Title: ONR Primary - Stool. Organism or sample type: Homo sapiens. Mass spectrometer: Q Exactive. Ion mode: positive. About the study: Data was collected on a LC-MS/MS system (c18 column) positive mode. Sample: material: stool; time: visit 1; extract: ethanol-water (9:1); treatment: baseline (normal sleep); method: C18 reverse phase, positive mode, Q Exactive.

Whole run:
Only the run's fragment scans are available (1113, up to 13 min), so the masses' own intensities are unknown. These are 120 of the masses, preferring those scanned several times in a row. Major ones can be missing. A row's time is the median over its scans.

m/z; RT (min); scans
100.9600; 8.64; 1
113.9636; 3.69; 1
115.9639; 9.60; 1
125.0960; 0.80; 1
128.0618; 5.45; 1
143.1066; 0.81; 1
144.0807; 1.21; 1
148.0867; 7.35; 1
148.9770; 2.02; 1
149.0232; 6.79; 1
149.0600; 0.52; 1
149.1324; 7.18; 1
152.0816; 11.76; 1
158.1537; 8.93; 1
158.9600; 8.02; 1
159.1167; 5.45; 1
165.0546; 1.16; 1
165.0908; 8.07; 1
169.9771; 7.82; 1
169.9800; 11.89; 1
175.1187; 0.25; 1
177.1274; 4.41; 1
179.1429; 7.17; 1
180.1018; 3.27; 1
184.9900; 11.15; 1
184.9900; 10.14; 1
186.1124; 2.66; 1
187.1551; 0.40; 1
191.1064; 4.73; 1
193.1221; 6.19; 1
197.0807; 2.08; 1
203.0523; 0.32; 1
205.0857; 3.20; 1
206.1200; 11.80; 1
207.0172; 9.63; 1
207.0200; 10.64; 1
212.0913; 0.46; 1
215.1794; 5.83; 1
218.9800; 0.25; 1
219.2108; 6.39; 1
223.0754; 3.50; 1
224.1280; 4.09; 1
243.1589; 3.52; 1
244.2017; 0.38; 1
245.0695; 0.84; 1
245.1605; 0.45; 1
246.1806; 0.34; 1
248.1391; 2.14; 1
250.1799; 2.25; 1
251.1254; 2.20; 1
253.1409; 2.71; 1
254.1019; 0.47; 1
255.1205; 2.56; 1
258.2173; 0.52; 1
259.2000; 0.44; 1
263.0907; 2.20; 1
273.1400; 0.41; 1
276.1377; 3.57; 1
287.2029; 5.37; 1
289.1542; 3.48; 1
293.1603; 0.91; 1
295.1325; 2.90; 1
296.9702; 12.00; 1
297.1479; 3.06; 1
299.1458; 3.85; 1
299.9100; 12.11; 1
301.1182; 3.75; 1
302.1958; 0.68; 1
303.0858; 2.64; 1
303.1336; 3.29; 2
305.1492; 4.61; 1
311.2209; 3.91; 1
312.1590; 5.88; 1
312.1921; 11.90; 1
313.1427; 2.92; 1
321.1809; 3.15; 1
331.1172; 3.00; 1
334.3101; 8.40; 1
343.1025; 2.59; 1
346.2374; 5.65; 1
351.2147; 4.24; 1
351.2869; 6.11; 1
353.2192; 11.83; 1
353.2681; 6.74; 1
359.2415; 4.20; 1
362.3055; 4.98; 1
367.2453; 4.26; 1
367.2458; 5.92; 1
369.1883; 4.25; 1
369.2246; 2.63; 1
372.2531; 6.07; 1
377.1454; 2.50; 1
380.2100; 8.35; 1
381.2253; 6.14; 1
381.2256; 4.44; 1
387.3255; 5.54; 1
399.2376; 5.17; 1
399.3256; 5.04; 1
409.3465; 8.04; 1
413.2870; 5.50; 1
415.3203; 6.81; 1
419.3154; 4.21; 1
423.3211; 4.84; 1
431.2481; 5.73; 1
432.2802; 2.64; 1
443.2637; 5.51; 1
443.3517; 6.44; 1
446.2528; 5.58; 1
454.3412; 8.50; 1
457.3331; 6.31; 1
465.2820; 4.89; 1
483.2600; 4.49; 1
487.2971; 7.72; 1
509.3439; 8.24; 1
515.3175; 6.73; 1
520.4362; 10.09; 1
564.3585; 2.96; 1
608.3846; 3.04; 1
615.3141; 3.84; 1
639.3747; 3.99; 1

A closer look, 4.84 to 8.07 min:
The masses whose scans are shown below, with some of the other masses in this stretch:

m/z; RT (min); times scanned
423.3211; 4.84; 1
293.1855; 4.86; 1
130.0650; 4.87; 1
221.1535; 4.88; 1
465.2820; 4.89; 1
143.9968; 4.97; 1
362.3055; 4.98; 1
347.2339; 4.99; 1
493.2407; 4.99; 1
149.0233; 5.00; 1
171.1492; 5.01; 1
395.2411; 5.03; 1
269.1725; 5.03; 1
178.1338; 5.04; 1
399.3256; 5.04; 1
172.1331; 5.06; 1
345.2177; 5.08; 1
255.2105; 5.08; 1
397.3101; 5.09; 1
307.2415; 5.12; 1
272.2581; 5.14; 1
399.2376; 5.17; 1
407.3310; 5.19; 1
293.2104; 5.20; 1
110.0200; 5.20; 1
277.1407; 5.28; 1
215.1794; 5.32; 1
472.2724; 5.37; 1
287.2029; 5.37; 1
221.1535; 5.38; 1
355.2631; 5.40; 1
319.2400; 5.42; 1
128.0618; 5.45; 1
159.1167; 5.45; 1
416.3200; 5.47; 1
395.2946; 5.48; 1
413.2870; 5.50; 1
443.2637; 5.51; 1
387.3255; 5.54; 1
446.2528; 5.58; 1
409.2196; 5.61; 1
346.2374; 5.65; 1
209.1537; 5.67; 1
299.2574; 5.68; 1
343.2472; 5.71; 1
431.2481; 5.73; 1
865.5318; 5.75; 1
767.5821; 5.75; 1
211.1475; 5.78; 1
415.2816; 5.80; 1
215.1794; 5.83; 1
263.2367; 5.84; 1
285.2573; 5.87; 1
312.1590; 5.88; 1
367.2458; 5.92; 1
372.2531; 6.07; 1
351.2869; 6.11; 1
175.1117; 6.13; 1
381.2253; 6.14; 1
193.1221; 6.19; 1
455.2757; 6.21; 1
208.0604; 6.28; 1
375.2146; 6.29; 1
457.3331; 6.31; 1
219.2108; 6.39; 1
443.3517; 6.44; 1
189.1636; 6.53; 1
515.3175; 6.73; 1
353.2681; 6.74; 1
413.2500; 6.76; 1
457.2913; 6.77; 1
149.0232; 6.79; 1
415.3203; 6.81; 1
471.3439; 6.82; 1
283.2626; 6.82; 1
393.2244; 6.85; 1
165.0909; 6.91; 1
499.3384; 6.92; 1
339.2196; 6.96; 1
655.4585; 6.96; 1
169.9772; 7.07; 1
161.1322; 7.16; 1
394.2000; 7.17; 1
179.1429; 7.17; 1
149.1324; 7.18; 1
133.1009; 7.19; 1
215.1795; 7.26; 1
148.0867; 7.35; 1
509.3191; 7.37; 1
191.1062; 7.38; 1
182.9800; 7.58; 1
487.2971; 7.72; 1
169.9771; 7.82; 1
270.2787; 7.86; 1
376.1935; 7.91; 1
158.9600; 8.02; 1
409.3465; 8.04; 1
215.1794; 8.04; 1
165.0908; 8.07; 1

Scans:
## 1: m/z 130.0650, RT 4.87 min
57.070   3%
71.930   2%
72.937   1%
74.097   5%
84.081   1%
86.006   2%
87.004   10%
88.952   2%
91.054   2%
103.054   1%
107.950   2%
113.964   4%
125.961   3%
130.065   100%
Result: Best ion formula, uncertain: C9H8N+. Possibly formed in the source.

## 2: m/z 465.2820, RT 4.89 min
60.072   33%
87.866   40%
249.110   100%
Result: Best ion formula, uncertain: C24H42NaO7+.
Fragment ions: 249.110: C12H18NaO4+
Chance of each structure for C24H42O7 [M+Na]+: Ascorbyl stearate, CCCCCCCCCCCCCCCCCC(=O)OCC(O)C1OC(=O)C(O)=C1O, p=0.33; none of these, p=0.67

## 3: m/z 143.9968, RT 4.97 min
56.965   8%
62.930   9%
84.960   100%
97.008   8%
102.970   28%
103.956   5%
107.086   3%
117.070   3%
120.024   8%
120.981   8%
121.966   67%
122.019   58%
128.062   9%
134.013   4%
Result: Likely inorganic or metal-containing ion.

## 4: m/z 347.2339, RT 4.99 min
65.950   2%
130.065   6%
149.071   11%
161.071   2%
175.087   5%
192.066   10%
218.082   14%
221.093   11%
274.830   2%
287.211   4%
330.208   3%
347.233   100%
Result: Likely formula C20H30N2O3 ([M+H]+, ion C20H31N2O3+).
Fragment ions: 130.065: C9H8N+; 149.071: C8H9N2O+ (loss of C12H22O2); 161.071: C9H9N2O+ (loss of C11H22O2); 175.087: C10H11N2O+ (loss of C10H20O2); 192.066: C10H10NO3+ (loss of C10H21N); 218.082: C12H12NO3+ (loss of C8H19N); 221.093: C11H13N2O3+ (loss of C9H18); 287.211: C18H27N2O+ (loss of C2H4O2); 330.208: C20H28NO3+ (loss of NH3); 347.233: C20H31N2O3+ precursor

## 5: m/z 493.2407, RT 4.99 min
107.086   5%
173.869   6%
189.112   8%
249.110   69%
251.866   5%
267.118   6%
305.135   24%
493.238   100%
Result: Likely formula C24H38O9 ([M+Na]+, ion C24H38NaO9+).
Fragment ions: 107.086: C8H11+; 189.112: C9H17O4+; 249.110: C12H18NaO4+; 305.135: C15H22NaO5+ (loss of C9H16O4); 493.238: C24H38NaO9+ precursor

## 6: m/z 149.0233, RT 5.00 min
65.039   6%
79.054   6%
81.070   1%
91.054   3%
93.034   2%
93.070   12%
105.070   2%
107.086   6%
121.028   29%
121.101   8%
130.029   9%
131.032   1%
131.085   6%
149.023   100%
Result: Composition C8H5O3+; not identified further.

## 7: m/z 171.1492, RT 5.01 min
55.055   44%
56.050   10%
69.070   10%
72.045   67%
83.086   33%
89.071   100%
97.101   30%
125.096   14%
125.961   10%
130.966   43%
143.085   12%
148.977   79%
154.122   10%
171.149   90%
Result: Likely formula C9H18N2O ([M+H]+, ion C9H19N2O+).
Fragment ions: 55.055: C4H7+ (loss of C5H12N2O); 56.050: C3H6N+ (loss of C6H13NO); 69.070: C5H9+ (loss of C4H10N2O); 72.045: C3H6NO+ (loss of C6H13N); 83.086: C6H11+ (loss of C3H8N2O); 89.071: C3H9N2O+ (loss of C6H10); 97.101: C7H13+ (loss of C2H6N2O); 125.096: C8H13O+ (loss of CH6N2); 154.122: C9H16NO+ (loss of NH3); 171.149: C9H19N2O+ precursor
Chance of each structure for C9H18N2O [M+H]+: 3-Cyclohexyl-1,1-dimethylurea, CN(C)C(=O)NC1CCCCC1, p=0.20; none of these, p=0.80

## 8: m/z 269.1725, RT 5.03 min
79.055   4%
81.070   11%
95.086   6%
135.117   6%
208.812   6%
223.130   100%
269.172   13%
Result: Neutral losses: C2H6O to 223.130. No formula scored well. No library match.

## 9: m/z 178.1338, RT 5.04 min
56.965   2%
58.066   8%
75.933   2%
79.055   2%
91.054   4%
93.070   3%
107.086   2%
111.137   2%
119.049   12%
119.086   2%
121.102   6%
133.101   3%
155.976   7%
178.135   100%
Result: Small ions: 133.101 C10H13+, 121.102 C9H13+, 119.086 C9H11+, 107.086 C8H11+, 93.070 C7H9+, 91.054 C7H7+, 79.055 C6H7+, 58.066 C3H8N+. Often a marker: 91.054 (benzyl or tropylium); isomers are possible. No formula scored well. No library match.

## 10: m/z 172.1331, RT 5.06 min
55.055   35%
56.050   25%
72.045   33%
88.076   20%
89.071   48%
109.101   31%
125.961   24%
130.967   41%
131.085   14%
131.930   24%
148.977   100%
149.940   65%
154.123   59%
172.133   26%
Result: Likely formula C9H17NO2 ([M+H]+, ion C9H18NO2+).

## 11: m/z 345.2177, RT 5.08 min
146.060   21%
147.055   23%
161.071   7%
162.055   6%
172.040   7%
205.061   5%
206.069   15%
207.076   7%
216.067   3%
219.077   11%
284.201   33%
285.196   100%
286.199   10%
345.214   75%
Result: Neutral losses: C2H4O2 to 285.196. Tentative formulas, best first: C20H29N2O3+ 0.87. The first would be C20H28N2O3 as [M+H]+. Assuming C20H29N2O3+: assigned product ions: 285.196 C18H25N2O+, 284.201 C19H26NO+, 219.077 C11H11N2O3+, 207.076 C10H11N2O3+, 205.061 C10H9N2O3+, 172.040 C10H6NO2+, 162.055 C9H8NO2+, 161.071 C9H9N2O+, 147.055 C8H7N2O+, 146.060 C9H8NO+. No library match.

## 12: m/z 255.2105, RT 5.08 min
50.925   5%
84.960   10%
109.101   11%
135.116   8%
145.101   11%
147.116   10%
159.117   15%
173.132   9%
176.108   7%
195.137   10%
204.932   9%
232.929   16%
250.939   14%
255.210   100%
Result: Composition C19H27+; not identified further. A better scan would help confirm this.

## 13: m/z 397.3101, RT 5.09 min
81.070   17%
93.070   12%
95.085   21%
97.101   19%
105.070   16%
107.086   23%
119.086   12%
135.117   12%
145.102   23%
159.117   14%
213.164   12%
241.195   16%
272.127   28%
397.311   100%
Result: Composition C27H41O2+; not identified further. Class: Steroids and steroid derivatives.
Fragment ions: 81.070: C6H9+; 93.070: C7H9+; 95.085: C7H11+; 97.101: C7H13+; 105.070: C8H9+; 107.086: C8H11+; 119.086: C9H11+; 135.117: C10H15+; 145.102: C11H13+; 159.117: C12H15+; 213.164: C16H21+ (loss of C11H20O2); 241.195: C18H25+ (loss of C9H16O2); 397.311: C27H41O2+ precursor
Chance of each structure: 3beta,7alpha-Dihydroxy-5-cholestenoate, CC(CCCC(C)C1CCC2C3C(O)C=C4CC(O)CCC4(C)C3CCC12C)C(=O)O as [M+H-2H2O]+, p=0.22; CC(CCCC(C)C1CCC2C3C=CC4=CC(O)CCC4(C)C3CCC12C)C(=O)O as [M+H-H2O]+, p=0.04; 3beta,4beta-dihydroxycholest-5-en-26-oate, CC(CCCC(C)C1CCC2C3CC=C4C(O)C(O)CCC4(C)C3CCC12C)C(=O)O as [M+H-2H2O]+, p=0.04; none of these, p=0.70

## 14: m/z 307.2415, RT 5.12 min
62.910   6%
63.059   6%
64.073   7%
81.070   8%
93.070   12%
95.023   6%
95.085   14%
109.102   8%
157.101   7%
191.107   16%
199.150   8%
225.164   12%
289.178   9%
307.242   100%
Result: Composition C23H31+; not identified further. Another ion of the same compound would help confirm this.
Fragment ions: 81.070: C6H9+; 93.070: C7H9+; 95.085: C7H11+; 109.102: C8H13+ (loss of C15H18); 157.101: C12H13+ (loss of C11H18); 225.164: C17H21+ (loss of C6H10); 307.242: C23H31+ precursor

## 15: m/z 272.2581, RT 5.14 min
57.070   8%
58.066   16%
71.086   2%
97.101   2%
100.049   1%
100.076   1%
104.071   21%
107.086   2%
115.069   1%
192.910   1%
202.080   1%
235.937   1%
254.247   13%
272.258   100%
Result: Likely 2-(Dodecyldimethylammonio)acetate, CCCCCCCCCCCC[N+](C)(C)CC(=O)[O-] or a close isomer (C16H33NO2, [M+H]+). Class: Carboxylic acids and derivatives.
Fragment ions: 57.070: C4H9+; 58.066: C3H8N+; 71.086: C5H11+; 97.101: C7H13+ (loss of C9H21NO2); 100.076: C5H10NO+ (loss of C11H24O); 104.071: C4H10NO2+ (loss of C12H24); 107.086: C8H11+; 254.247: C16H32NO+ (loss of H2O); 272.258: C16H34NO2+ precursor

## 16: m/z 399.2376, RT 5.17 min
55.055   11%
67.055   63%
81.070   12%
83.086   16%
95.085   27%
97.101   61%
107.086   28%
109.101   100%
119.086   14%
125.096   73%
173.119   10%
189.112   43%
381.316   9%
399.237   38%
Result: Best ion formula, uncertain: C21H35O7+. A better scan would help confirm this.
Fragment ions: 55.055: C4H7+; 67.055: C5H7+; 81.070: C6H9+; 83.086: C6H11+; 95.085: C7H11+; 97.101: C7H13+; 107.086: C8H11+; 109.101: C8H13+; 119.086: C9H11+; 125.096: C8H13O+; 189.112: C9H17O4+; 399.237: C21H35O7+ precursor

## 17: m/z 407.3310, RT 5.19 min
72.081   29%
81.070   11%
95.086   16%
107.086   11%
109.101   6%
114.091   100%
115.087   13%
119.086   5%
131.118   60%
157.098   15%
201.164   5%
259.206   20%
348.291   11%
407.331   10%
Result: Best ion formula, uncertain: C29H43O+. A better scan would help confirm this. Some main peaks are unassigned, so the spectrum may be mixed.

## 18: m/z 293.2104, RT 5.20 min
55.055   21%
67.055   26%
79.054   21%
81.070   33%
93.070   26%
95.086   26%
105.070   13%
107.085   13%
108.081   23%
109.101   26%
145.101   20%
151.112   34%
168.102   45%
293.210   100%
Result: Composition C18H29O3+; not identified further.
Fragment ions: 55.055: C4H7+; 67.055: C5H7+; 79.054: C6H7+; 81.070: C6H9+; 93.070: C7H9+; 95.086: C7H11+ (loss of C11H18O3); 105.070: C8H9+ (loss of C10H20O3); 107.085: C8H11+ (loss of C10H18O3); 109.101: C8H13+ (loss of C10H16O3); 145.101: C11H13+ (loss of C7H16O3); 151.112: C10H15O+ (loss of C8H14O2); 293.210: C18H29O3+ precursor

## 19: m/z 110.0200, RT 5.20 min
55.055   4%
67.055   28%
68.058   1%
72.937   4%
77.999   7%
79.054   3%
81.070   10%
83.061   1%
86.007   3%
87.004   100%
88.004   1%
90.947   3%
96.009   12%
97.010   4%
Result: No formula scored well. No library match.

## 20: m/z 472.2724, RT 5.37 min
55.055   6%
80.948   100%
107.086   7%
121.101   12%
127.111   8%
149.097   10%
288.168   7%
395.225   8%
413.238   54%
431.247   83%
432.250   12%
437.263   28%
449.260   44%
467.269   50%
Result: Small ions: 121.101 C9H13+, 107.086 C8H11+. No formula scored well. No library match.

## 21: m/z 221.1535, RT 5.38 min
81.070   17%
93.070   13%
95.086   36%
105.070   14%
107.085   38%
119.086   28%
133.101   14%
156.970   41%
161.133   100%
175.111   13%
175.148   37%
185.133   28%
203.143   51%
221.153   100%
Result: Likely formula C14H20O2 ([M+H]+, ion C14H21O2+).
Fragment ions: 81.070: C6H9+ (loss of C8H12O2); 93.070: C7H9+ (loss of C7H12O2); 95.086: C7H11+ (loss of C7H10O2); 105.070: C8H9+ (loss of C6H12O2); 107.085: C8H11+ (loss of C6H10O2); 119.086: C9H11+ (loss of C5H10O2); 133.101: C10H13+ (loss of C4H8O2); 161.133: C12H17+ (loss of C2H4O2); 175.111: C12H15O+ (loss of C2H6O); 175.148: C13H19+ (loss of CH2O2); 185.133: C14H17+ (loss of 2 H2O); 203.143: C14H19O+ (loss of H2O); 221.153: C14H21O2+ precursor

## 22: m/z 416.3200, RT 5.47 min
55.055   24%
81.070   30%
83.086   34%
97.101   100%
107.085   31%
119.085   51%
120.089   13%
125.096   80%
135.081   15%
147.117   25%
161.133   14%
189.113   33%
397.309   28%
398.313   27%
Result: Small ions: 161.133 C12H17+, 147.117 C11H15+, 135.081 C9H11O+, 125.096 C8H13O+, 119.085 C9H11+, 107.085 C8H11+, 97.101 C7H13+, 83.086 C6H11+, 81.070 C6H9+. Tentative formulas, best first: C23H46NO3S+ 0.18. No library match.

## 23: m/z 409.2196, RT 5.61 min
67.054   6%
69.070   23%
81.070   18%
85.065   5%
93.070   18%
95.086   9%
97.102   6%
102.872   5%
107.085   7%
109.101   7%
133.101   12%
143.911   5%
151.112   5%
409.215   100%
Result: Tentative formulas, best first: C20H34NaO7+ 0.50. The first would be C20H34O7 as [M+Na]+. Assuming C20H34NaO7+: fragments: 151.112 C10H15O+, 133.101 C10H13+, 109.101 C8H13+, 107.085 C8H11+, 97.102 C7H13+, 95.086 C7H11+, 93.070 C7H9+, 85.065 C5H9O+, 81.070 C6H9+, 69.070 C5H9+, 67.054 C5H7+. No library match.

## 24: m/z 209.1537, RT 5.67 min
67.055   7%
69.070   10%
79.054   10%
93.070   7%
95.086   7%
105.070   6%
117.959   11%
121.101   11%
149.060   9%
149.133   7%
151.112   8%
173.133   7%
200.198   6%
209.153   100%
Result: Composition C13H21O2+; not identified further.
Fragment ions: 67.055: C5H7+ (loss of C8H14O2); 69.070: C5H9+ (loss of C8H12O2); 79.054: C6H7+ (loss of C7H14O2); 93.070: C7H9+ (loss of C6H12O2); 95.086: C7H11+ (loss of C6H10O2); 105.070: C8H9+ (loss of C5H12O2); 121.101: C9H13+ (loss of C4H8O2); 149.133: C11H17+ (loss of C2H4O2); 151.112: C10H15O+ (loss of C3H6O); 173.133: C13H17+ (loss of 2 H2O); 209.153: C13H21O2+ precursor

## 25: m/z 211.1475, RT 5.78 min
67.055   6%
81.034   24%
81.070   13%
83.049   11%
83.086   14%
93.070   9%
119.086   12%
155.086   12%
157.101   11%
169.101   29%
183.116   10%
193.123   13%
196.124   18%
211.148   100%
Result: Composition C16H19+; not identified further. A better scan would help confirm this.
Fragment ions: 67.055: C5H7+ (loss of C11H12); 81.070: C6H9+ (loss of C10H10); 83.086: C6H11+ (loss of C10H8); 93.070: C7H9+ (loss of C9H10); 119.086: C9H11+ (loss of C7H8); 155.086: C12H11+ (loss of C4H8); 157.101: C12H13+ (loss of C4H6); 169.101: C13H13+ (loss of C3H6); 183.116: C14H15+ (loss of C2H4); 196.124: C15H16+•; 211.148: C16H19+ precursor

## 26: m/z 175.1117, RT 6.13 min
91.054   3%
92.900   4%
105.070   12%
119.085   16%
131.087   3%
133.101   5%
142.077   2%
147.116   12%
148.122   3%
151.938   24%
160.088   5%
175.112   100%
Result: Composition C12H15O+; not identified further.
Fragment ions: 91.054: C7H7+ (loss of C5H8O); 105.070: C8H9+ (loss of C4H6O); 119.085: C9H11+ (loss of C3H4O); 133.101: C10H13+ (loss of C2H2O); 142.077: C11H10+•; 147.116: C11H15+ (loss of CO); 160.088: C11H12O+•; 175.112: C12H15O+ precursor

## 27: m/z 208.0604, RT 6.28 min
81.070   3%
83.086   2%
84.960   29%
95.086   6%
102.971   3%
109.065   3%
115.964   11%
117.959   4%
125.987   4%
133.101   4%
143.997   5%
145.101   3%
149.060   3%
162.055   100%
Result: Likely formula C10H9NO4 ([M+H]+, ion C10H10NO4+). A better scan would help confirm this.
Fragment ions: 162.055: C9H8NO2+ (loss of CH2O2)

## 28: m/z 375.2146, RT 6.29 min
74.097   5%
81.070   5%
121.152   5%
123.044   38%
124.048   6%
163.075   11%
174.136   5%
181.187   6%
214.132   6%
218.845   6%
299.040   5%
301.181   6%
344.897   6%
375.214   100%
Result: Small ions: 123.044 C7H7O2+, 81.070 C6H9+, 74.097 C4H12N+. No formula scored well. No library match.

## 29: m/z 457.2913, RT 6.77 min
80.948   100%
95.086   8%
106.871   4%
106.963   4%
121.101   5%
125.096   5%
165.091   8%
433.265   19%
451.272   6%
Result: Small ions: 165.091 C10H13O2+, 125.096 C8H13O+, 95.086 C7H11+. No formula scored well. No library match.

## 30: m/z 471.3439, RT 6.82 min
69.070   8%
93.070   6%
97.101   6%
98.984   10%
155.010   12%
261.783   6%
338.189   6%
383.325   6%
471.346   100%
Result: Best ion formula, uncertain: C28H48NaO4+.
Fragment ions: 69.070: C5H9+; 93.070: C7H9+; 97.101: C7H13+; 471.346: C28H48NaO4+ precursor
Chance of each structure for C28H48O4 [M+Na]+: Typhasterol, CC(C)C(C)C(O)C(O)C(C)C1CCC2C3CC(=O)C4CC(O)CCC4(C)C3CCC12C, p=0.29; none of these, p=0.71

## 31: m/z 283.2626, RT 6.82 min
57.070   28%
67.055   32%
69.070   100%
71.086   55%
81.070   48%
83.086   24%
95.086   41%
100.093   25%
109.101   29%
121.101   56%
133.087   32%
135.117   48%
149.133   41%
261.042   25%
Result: Likely formula C18H34O2 ([M+H]+, ion C18H35O2+). Class: Fatty Acyls.
Fragment ions: 57.070: C4H9+; 67.055: C5H7+; 69.070: C5H9+; 71.086: C5H11+; 81.070: C6H9+; 83.086: C6H11+; 95.086: C7H11+ (loss of C11H24O2); 109.101: C8H13+ (loss of C10H22O2); 121.101: C9H13+; 135.117: C10H15+; 149.133: C11H17+

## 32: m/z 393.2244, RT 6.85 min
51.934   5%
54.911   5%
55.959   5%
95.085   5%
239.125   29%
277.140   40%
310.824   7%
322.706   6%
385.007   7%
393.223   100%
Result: Best ion formula, uncertain: C20H34NaO6+.
Fragment ions: 95.085: C7H11+; 239.125: C11H20NaO4+ (loss of C9H14O2); 277.140: C14H22NaO4+ (loss of C6H12O2); 393.223: C20H34NaO6+ precursor

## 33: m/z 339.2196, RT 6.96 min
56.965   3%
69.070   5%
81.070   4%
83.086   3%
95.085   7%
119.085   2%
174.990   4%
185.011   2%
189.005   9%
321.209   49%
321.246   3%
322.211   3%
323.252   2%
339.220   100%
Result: Neutral losses: H2O to 321.209. Small ions: 119.085 C9H11+, 95.085 C7H11+, 83.086 C6H11+, 81.070 C6H9+, 69.070 C5H9+. Tentative formulas, best first: C19H32ClN2O+ 0.14. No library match.

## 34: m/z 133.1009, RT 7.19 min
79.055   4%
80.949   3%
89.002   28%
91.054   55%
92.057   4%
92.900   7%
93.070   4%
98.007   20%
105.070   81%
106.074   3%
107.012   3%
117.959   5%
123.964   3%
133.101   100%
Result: Likely formula C10H14O ([M+H-H2O]+, ion C10H13+). A better scan would help confirm this.
Fragment ions: 79.055: C6H7+ (loss of C4H6); 91.054: C7H7+ (loss of C3H6); 93.070: C7H9+ (loss of C3H4); 105.070: C8H9+ (loss of C2H4); 133.101: C10H13+ precursor
Chance of each structure for C10H14O [M+H-H2O]+: 4-tert-Butylphenol, CC(C)(C)c1ccc(O)cc1, p=0.12; p-Cymen-8-ol, Cc1ccc(C(C)(C)O)cc1, p=0.04; Cuminyl alcohol, CC(C)c1ccc(CO)cc1, p=0.03; none of these, p=0.81

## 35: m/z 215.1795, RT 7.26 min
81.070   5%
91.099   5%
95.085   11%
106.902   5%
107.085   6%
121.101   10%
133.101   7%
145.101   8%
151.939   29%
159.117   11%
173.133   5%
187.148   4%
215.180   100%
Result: Composition C16H23+; not identified further.
Fragment ions: 81.070: C6H9+ (loss of C10H14); 95.085: C7H11+ (loss of C9H12); 107.085: C8H11+ (loss of C8H12); 121.101: C9H13+ (loss of C7H10); 133.101: C10H13+ (loss of C6H10); 145.101: C11H13+ (loss of C5H10); 159.117: C12H15+ (loss of C4H8); 173.133: C13H17+ (loss of C3H6); 187.148: C14H19+ (loss of C2H4); 215.180: C16H23+ precursor

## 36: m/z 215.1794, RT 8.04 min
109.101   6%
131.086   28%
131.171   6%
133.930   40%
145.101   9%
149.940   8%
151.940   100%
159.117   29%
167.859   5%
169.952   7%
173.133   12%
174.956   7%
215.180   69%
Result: Composition C16H23+; not identified further. A better scan would help confirm this. Some main peaks are unassigned, so the spectrum may be mixed.

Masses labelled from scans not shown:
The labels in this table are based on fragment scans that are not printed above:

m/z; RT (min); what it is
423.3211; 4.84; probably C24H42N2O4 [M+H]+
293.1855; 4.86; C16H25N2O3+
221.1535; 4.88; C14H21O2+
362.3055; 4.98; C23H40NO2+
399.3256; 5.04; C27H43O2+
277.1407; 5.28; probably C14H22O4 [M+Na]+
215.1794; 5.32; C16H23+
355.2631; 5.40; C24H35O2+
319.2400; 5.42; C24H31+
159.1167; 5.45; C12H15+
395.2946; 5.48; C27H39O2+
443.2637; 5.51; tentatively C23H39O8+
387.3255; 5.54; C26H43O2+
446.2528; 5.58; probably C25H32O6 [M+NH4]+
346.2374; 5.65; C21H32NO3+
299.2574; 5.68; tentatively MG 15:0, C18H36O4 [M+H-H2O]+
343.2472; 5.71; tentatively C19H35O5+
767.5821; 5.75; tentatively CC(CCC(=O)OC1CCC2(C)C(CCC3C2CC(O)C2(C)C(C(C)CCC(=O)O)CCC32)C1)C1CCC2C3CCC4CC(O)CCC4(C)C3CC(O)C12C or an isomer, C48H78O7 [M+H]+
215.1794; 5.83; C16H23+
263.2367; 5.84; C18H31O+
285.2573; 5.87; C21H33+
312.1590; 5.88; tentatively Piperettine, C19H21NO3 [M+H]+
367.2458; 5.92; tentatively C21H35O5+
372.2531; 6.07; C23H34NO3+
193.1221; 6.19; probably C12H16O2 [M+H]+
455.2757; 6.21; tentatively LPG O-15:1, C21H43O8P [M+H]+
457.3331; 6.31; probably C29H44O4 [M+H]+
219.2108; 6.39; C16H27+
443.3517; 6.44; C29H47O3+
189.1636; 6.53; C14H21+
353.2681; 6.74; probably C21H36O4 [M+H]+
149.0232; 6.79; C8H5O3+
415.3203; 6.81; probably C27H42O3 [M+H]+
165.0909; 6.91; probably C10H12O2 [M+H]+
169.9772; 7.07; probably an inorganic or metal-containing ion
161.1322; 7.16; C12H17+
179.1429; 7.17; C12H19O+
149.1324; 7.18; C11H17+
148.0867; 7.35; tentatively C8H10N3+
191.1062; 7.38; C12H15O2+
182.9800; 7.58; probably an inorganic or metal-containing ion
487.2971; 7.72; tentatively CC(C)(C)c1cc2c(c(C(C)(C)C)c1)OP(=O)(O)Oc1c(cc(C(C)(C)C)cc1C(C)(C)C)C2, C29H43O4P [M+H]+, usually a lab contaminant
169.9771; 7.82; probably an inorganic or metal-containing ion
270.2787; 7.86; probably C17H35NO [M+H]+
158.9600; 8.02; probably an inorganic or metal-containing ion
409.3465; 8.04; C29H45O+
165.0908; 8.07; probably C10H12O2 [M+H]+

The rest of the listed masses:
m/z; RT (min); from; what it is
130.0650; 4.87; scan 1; tentatively C9H8N+
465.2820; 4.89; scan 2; tentatively C24H42NaO7+
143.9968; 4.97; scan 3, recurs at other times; probably an inorganic or metal-containing ion (perhaps background, or a peak's tail)
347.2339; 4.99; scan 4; probably C20H30N2O3 [M+H]+
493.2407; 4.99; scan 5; probably C24H38O9 [M+Na]+
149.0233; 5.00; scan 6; probably C8H5O3+
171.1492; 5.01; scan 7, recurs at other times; probably C9H18N2O [M+H]+ (perhaps background, or a peak's tail)
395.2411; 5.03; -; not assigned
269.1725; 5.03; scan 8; not assigned
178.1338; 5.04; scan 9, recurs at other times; not assigned (perhaps background, or a peak's tail)
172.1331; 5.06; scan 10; probably C9H17NO2 [M+H]+
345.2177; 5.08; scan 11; not assigned
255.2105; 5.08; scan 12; probably C19H27+
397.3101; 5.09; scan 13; C27H41O2+
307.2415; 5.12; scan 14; probably C23H31+
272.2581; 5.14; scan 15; likely 2-(Dodecyldimethylammonio)acetate or an isomer, C16H33NO2 [M+H]+, usually a lab contaminant
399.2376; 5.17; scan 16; tentatively C21H35O7+
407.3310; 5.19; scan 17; tentatively C29H43O+ (the spectrum may be mixed)
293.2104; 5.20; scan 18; C18H29O3+
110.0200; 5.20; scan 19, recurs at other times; not assigned (perhaps background, or a peak's tail)
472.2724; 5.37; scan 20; not assigned
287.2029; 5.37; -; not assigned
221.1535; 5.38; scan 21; probably C14H20O2 [M+H]+
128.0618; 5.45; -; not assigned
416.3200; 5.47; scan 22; not assigned
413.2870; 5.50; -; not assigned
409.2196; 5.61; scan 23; not assigned
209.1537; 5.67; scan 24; C13H21O2+
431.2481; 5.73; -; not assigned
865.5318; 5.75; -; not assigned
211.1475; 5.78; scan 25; probably C16H19+
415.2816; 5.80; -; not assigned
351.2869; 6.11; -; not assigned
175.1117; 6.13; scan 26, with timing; probably [M+H-H2O]+ of the molecule that gives 193.1221 (C12H16O2)
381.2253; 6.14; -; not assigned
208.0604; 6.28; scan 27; probably C10H9NO4 [M+H]+
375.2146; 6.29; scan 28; not assigned
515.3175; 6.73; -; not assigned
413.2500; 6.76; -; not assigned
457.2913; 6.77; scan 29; not assigned
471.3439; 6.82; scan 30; tentatively C28H48NaO4+
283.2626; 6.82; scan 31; probably C18H34O2 [M+H]+
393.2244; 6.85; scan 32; tentatively C20H34NaO6+
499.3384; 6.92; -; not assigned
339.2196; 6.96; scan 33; not assigned
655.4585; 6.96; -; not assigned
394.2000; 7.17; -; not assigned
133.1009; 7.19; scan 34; probably C10H14O [M+H-H2O]+
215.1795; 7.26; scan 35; C16H23+
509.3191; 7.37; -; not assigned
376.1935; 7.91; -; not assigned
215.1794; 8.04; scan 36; probably C16H23+ (the spectrum may be mixed)

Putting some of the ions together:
- At 6.19 min, 2 masses probably come from one molecule, C12H16O2: 193.1221 [M+H]+ and 175.1117 [M+H-H2O]+.